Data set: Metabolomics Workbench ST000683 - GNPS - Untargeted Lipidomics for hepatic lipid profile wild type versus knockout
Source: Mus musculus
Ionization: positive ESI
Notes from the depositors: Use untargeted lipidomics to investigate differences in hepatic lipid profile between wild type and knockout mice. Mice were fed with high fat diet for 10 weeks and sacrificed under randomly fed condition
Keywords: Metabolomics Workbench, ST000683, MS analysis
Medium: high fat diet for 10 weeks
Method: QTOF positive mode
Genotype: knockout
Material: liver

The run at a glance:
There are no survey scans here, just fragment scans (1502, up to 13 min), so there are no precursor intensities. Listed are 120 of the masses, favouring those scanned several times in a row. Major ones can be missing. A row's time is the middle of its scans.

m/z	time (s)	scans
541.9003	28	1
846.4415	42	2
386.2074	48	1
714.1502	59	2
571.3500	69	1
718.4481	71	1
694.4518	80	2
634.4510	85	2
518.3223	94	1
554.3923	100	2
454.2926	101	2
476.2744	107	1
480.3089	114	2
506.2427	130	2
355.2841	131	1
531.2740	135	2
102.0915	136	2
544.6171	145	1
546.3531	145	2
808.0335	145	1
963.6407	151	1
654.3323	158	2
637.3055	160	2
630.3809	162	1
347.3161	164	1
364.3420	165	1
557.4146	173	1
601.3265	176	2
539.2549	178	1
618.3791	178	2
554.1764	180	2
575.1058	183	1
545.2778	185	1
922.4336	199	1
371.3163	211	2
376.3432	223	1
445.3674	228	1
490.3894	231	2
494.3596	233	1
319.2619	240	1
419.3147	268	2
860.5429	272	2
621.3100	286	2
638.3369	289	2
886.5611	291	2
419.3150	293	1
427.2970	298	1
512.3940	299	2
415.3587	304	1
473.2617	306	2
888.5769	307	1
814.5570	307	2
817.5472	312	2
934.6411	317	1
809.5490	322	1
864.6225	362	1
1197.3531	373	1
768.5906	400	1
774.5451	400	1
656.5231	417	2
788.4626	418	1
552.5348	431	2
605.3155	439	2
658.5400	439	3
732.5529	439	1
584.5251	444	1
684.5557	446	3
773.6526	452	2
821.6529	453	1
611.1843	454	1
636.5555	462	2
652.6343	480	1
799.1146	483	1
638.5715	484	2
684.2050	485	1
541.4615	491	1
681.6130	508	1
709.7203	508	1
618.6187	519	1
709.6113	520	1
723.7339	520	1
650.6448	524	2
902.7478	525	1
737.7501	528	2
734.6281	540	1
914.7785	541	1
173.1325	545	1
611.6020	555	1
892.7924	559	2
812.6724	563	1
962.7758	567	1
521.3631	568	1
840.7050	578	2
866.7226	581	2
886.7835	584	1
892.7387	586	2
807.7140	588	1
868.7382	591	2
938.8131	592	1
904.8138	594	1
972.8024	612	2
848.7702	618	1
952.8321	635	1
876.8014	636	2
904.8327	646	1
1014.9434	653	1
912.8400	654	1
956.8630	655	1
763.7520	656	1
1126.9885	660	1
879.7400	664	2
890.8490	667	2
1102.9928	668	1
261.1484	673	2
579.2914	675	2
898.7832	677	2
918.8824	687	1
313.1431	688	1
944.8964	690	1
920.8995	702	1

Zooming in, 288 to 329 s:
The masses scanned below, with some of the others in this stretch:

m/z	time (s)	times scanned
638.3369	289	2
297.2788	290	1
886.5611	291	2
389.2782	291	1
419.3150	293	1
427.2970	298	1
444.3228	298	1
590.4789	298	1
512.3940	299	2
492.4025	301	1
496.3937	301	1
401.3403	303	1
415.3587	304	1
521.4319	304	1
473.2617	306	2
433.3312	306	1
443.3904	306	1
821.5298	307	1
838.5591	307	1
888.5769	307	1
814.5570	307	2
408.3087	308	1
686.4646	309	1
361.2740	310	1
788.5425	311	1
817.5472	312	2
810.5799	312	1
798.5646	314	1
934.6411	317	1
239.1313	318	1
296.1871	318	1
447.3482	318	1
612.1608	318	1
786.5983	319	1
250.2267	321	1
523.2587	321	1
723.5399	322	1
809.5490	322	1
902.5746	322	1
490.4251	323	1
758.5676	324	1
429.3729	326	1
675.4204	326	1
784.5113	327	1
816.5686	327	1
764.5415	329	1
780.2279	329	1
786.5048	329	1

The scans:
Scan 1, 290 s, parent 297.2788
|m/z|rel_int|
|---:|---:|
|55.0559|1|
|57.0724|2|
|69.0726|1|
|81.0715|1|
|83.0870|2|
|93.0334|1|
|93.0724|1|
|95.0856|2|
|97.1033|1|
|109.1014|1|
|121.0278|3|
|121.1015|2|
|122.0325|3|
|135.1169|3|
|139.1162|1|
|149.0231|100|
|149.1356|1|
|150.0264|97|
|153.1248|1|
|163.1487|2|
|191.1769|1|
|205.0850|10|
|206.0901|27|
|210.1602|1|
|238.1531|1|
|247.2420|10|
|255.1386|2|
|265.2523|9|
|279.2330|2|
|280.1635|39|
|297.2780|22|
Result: Composition C19H37O2+; not identified further. Another ion of the same compound would help confirm this. Some main peaks are unassigned, so the spectrum may be mixed.

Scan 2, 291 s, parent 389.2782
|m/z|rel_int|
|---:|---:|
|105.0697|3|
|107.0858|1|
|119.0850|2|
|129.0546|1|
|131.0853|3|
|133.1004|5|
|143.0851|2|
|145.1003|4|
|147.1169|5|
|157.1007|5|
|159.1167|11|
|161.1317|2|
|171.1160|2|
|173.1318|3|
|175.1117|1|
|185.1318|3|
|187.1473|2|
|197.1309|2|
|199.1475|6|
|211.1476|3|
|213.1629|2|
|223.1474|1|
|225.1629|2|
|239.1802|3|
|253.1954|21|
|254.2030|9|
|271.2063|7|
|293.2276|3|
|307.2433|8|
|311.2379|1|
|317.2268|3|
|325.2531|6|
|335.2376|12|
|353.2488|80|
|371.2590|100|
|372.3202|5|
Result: Small ions: 159.1167 C12H15+, 147.1169 C11H15+. No formula scored well. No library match.

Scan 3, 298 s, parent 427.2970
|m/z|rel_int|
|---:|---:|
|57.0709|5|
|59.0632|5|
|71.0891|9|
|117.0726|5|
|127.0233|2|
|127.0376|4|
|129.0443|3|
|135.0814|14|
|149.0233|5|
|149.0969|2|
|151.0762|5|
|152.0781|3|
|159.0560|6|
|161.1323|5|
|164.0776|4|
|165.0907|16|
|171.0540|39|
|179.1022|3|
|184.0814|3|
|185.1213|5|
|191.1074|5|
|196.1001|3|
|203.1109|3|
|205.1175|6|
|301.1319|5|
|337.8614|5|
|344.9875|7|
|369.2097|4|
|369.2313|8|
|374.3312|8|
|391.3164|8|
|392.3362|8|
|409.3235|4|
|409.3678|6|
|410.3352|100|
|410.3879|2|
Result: Small ions: 161.1323 C12H17+, 151.0762 C9H11O2+, 135.0814 C9H11O+, 57.0709 C4H9+. No formula scored well. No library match.

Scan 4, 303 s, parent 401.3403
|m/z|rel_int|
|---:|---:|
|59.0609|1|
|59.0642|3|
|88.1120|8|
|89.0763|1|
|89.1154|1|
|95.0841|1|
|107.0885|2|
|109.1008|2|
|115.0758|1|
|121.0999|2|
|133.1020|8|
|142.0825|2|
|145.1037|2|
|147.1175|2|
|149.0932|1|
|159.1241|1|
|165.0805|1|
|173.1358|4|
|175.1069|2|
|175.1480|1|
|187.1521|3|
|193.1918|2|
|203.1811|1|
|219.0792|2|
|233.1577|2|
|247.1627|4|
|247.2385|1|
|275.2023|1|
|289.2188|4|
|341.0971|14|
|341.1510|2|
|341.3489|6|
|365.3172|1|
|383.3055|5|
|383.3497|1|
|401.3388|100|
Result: Ion formula probably C27H45O2+.

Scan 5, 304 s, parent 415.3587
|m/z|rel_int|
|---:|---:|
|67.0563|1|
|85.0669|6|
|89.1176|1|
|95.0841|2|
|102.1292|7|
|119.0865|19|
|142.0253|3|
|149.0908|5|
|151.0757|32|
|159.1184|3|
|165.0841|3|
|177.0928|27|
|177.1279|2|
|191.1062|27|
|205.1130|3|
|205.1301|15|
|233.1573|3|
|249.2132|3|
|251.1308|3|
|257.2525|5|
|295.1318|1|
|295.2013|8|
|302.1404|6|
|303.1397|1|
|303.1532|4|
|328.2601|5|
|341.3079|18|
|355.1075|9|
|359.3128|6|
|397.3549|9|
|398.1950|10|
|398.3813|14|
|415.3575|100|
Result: Ion formula probably C28H47O2+. The call may need more than this one scan.

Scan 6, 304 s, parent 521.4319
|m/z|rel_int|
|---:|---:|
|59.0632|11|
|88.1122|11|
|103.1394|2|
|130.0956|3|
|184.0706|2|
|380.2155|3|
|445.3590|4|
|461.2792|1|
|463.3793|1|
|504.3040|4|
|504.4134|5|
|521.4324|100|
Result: Ion formula probably C31H57N2O4+.

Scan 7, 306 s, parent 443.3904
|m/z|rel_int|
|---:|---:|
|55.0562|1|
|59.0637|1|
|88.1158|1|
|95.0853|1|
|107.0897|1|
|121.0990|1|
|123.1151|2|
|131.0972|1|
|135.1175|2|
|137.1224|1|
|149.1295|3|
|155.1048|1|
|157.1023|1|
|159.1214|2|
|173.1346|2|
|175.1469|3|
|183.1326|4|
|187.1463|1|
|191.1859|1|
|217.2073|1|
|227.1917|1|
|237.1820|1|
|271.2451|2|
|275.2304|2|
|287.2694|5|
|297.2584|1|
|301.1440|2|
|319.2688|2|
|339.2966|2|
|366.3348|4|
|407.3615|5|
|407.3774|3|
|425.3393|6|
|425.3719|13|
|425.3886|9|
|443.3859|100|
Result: Small ions: 135.1175 C10H15+, 95.0853 C7H11+. No formula scored well. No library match.

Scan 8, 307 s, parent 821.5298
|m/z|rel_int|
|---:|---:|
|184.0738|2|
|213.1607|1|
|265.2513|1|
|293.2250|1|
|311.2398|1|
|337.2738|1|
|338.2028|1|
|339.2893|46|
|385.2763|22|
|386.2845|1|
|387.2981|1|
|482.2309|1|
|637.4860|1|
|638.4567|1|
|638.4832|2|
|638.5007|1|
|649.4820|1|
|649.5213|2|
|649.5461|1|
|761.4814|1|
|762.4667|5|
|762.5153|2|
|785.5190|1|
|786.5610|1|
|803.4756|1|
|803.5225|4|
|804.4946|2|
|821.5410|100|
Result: Ion formula probably C46H78O10P+.
Assigned peaks:
  339.2893 = C21H39O3+
  385.2763 = C25H37O3+
  803.5225 = C46H76O9P+ (loss of H2O)
  821.5410 = C46H78O10P+ precursor

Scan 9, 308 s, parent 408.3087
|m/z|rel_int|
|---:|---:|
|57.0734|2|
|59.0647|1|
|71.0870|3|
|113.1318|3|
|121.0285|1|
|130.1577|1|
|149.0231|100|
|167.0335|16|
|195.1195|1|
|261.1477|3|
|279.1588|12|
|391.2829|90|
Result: C24H42NO4+; most likely C24H38O4 as [M+NH4]+. No structure assigned. (p = 0.87). Class: Benzene and substituted derivatives.
Assigned peaks:
  149.0231 = C8H5O3+
  167.0335 = C8H7O4+
  279.1588 = C16H23O4+
  391.2829 = C24H39O4+ (loss of NH3)

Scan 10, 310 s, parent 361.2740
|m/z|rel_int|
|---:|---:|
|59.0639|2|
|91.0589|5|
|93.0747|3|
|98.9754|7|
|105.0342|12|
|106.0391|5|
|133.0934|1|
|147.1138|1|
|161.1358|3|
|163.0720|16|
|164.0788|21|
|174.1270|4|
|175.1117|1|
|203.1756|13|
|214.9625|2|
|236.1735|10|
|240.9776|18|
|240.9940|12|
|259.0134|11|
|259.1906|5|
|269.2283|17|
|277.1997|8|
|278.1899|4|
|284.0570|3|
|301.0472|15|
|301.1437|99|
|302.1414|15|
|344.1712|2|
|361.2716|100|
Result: Ion formula probably C23H37O3+.

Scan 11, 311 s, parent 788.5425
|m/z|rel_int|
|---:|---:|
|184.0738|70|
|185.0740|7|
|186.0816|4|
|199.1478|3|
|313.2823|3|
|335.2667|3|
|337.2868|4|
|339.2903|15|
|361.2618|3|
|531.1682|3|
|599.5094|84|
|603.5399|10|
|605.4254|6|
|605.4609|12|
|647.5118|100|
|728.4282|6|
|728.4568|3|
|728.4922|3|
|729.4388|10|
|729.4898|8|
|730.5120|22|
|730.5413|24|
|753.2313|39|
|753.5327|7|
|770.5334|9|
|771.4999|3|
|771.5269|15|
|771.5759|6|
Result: Ion formula probably C42H79NO10P+. (p = 0.59). Class: Glycerophospholipids.
Assigned peaks:
  184.0738 = C5H15NO4P+
  339.2903 = C21H39O3+
  730.5120 = C40H75O9P+•
  730.5413 = C40H77NO8P+ (loss of C2H2O2)
  770.5334 = C42H77NO9P+ (loss of H2O)

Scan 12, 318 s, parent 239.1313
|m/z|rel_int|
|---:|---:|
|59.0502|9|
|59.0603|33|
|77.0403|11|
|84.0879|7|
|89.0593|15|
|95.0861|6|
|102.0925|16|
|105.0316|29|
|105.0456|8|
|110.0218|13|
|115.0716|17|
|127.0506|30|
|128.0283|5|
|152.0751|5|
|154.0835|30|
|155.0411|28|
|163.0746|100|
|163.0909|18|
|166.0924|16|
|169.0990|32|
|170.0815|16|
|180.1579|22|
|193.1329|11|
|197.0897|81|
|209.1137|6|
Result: Small ions: 95.0861 C7H11+, 89.0593 C4H9O2+, 59.0603 C2H7N2+, 59.0502 C3H7O+. Often a marker: 89.0593 (polyethylene glycol unit); isomers are possible. No formula scored well. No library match.

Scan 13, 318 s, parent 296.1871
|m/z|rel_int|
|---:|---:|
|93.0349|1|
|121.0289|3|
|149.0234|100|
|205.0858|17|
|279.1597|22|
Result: Likely Dibutyl phthalate, CCCCOC(=O)c1ccccc1C(=O)OCCCC or a close isomer (C16H22O4, [M+NH4]+). (p = 0.90). Class: Benzene and substituted derivatives.
Candidates for C16H22O4 [M+NH4]+, with the chance of each:
  0.45 Dibutyl phthalate, CCCCOC(=O)c1ccccc1C(=O)OCCCC
  0.03 Diisobutyl phthalate, CC(C)COC(=O)c1ccccc1C(=O)OCC(C)C
  0.52 other
Assigned peaks:
  149.0234 = C8H5O3+
  279.1597 = C16H23O4+ (loss of NH3)

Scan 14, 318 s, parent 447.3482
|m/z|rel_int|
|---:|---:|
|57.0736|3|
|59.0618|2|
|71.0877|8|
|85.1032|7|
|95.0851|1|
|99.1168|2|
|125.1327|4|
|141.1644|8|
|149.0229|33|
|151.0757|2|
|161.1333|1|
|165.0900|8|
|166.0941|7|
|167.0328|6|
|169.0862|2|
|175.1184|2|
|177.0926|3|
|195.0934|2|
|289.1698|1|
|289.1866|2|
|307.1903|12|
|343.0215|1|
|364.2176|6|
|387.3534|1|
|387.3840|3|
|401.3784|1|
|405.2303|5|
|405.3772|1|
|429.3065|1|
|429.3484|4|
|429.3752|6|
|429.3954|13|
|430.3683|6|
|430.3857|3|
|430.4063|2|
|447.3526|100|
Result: Small ions: 141.1644 C10H21+, 125.1327 C9H17+, 99.1168 C7H15+. No formula scored well. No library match.

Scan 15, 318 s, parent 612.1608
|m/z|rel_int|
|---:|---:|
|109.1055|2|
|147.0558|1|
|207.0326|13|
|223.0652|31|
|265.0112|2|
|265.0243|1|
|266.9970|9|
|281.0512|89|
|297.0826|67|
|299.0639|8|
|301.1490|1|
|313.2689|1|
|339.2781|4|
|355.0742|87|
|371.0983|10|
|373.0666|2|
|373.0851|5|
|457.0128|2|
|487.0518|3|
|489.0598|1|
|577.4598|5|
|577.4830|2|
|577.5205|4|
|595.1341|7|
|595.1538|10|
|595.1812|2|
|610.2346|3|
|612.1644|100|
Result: Likely siloxane background ion. (p = 0.95)

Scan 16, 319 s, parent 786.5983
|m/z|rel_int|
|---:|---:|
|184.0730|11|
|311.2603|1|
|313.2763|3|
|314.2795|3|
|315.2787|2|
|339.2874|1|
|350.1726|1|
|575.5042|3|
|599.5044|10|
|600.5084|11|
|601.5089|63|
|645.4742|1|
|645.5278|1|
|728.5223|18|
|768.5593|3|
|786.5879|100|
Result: Ion formula probably C44H85NO8P+. (p = 0.65).
Assigned peaks:
  184.0730 = C5H15NO4P+
  575.5042 = C37H67O4+
  600.5084 = C35H71NO4P+
  601.5089 = C38H67NO4+•
  728.5223 = C40H75NO8P+ (loss of C4H10)

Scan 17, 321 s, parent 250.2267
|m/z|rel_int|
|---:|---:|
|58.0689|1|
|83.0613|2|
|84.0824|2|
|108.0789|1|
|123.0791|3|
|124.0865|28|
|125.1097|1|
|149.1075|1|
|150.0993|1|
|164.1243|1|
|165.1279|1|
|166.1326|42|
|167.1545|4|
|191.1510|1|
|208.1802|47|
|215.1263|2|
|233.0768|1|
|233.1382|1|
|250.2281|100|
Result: C15H28N3+; most likely C15H27N3 as [M+H]+. No structure assigned. (p = 0.87).
Assigned peaks:
  124.0865 = C6H10N3+
  167.1545 = C10H19N2+ (loss of C5H9N)
  208.1802 = C12H22N3+ (loss of C3H6)
  250.2281 = C15H28N3+ precursor

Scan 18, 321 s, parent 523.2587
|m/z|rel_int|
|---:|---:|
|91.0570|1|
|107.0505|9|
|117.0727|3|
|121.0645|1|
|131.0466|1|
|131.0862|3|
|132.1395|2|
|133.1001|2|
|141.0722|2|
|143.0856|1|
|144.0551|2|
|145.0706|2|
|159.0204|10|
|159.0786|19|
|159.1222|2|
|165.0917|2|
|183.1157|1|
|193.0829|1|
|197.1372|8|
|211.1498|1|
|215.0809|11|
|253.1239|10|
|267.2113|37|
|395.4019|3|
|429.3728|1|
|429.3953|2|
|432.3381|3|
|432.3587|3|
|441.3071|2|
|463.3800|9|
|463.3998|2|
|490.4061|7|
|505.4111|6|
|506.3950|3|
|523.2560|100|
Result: Small ions: 144.0551 C8H6N3+, 131.0862 C10H11+. No formula scored well. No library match.

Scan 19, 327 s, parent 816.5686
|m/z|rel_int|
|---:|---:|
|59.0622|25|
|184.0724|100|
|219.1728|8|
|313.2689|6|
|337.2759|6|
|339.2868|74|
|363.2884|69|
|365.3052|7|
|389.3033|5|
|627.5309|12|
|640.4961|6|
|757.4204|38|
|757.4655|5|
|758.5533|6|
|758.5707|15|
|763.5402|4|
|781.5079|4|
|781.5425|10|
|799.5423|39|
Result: Ion formula probably C44H83NO10P+. A better scan would help confirm this. (p = 0.58).
Assigned peaks:
  184.0724 = C5H15NO4P+
  363.2884 = C23H39O3+
  365.3052 = C23H41O3+
  389.3033 = C25H41O3+
  627.5309 = C41H71O4+
  758.5707 = C42H81NO8P+ (loss of C2H2O2)
  781.5425 = C44H78O9P+ (loss of H2O + NH3)

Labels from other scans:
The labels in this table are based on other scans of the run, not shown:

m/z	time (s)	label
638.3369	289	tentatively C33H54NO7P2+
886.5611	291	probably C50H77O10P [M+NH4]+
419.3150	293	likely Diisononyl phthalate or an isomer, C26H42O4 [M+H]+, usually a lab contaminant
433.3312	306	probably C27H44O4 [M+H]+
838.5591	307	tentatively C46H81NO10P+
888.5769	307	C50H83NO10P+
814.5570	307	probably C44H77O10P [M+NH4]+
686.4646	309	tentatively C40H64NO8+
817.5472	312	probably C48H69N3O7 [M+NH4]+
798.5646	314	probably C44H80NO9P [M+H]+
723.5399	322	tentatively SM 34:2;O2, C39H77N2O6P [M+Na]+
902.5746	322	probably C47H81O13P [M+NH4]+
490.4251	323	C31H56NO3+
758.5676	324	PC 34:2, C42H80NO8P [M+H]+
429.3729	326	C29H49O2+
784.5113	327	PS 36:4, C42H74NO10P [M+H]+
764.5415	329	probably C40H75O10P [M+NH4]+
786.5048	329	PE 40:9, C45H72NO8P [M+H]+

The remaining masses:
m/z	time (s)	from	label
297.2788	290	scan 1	probably C19H37O2+ (the spectrum may be mixed)
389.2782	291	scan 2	unknown
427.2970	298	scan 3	unknown
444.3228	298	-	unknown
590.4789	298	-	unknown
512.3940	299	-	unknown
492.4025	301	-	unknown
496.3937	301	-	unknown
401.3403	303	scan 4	tentatively C27H45O2+
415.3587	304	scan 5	tentatively C28H47O2+
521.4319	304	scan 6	tentatively C31H57N2O4+
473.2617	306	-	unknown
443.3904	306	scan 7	unknown
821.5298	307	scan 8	tentatively C46H78O10P+
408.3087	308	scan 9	probably C24H38O4 [M+NH4]+
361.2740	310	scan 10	tentatively C23H37O3+
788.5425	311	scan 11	tentatively C42H79NO10P+
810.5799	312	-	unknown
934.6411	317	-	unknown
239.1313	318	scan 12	unknown
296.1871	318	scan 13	likely Dibutyl phthalate or an isomer, C16H22O4 [M+NH4]+, usually a lab contaminant
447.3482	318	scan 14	unknown
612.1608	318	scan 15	probably a siloxane background ion
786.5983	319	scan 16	tentatively C44H85NO8P+
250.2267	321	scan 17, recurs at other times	probably C15H27N3 [M+H]+ (perhaps background, or a peak's tail)
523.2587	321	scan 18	unknown
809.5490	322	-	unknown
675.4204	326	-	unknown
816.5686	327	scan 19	tentatively C44H83NO10P+
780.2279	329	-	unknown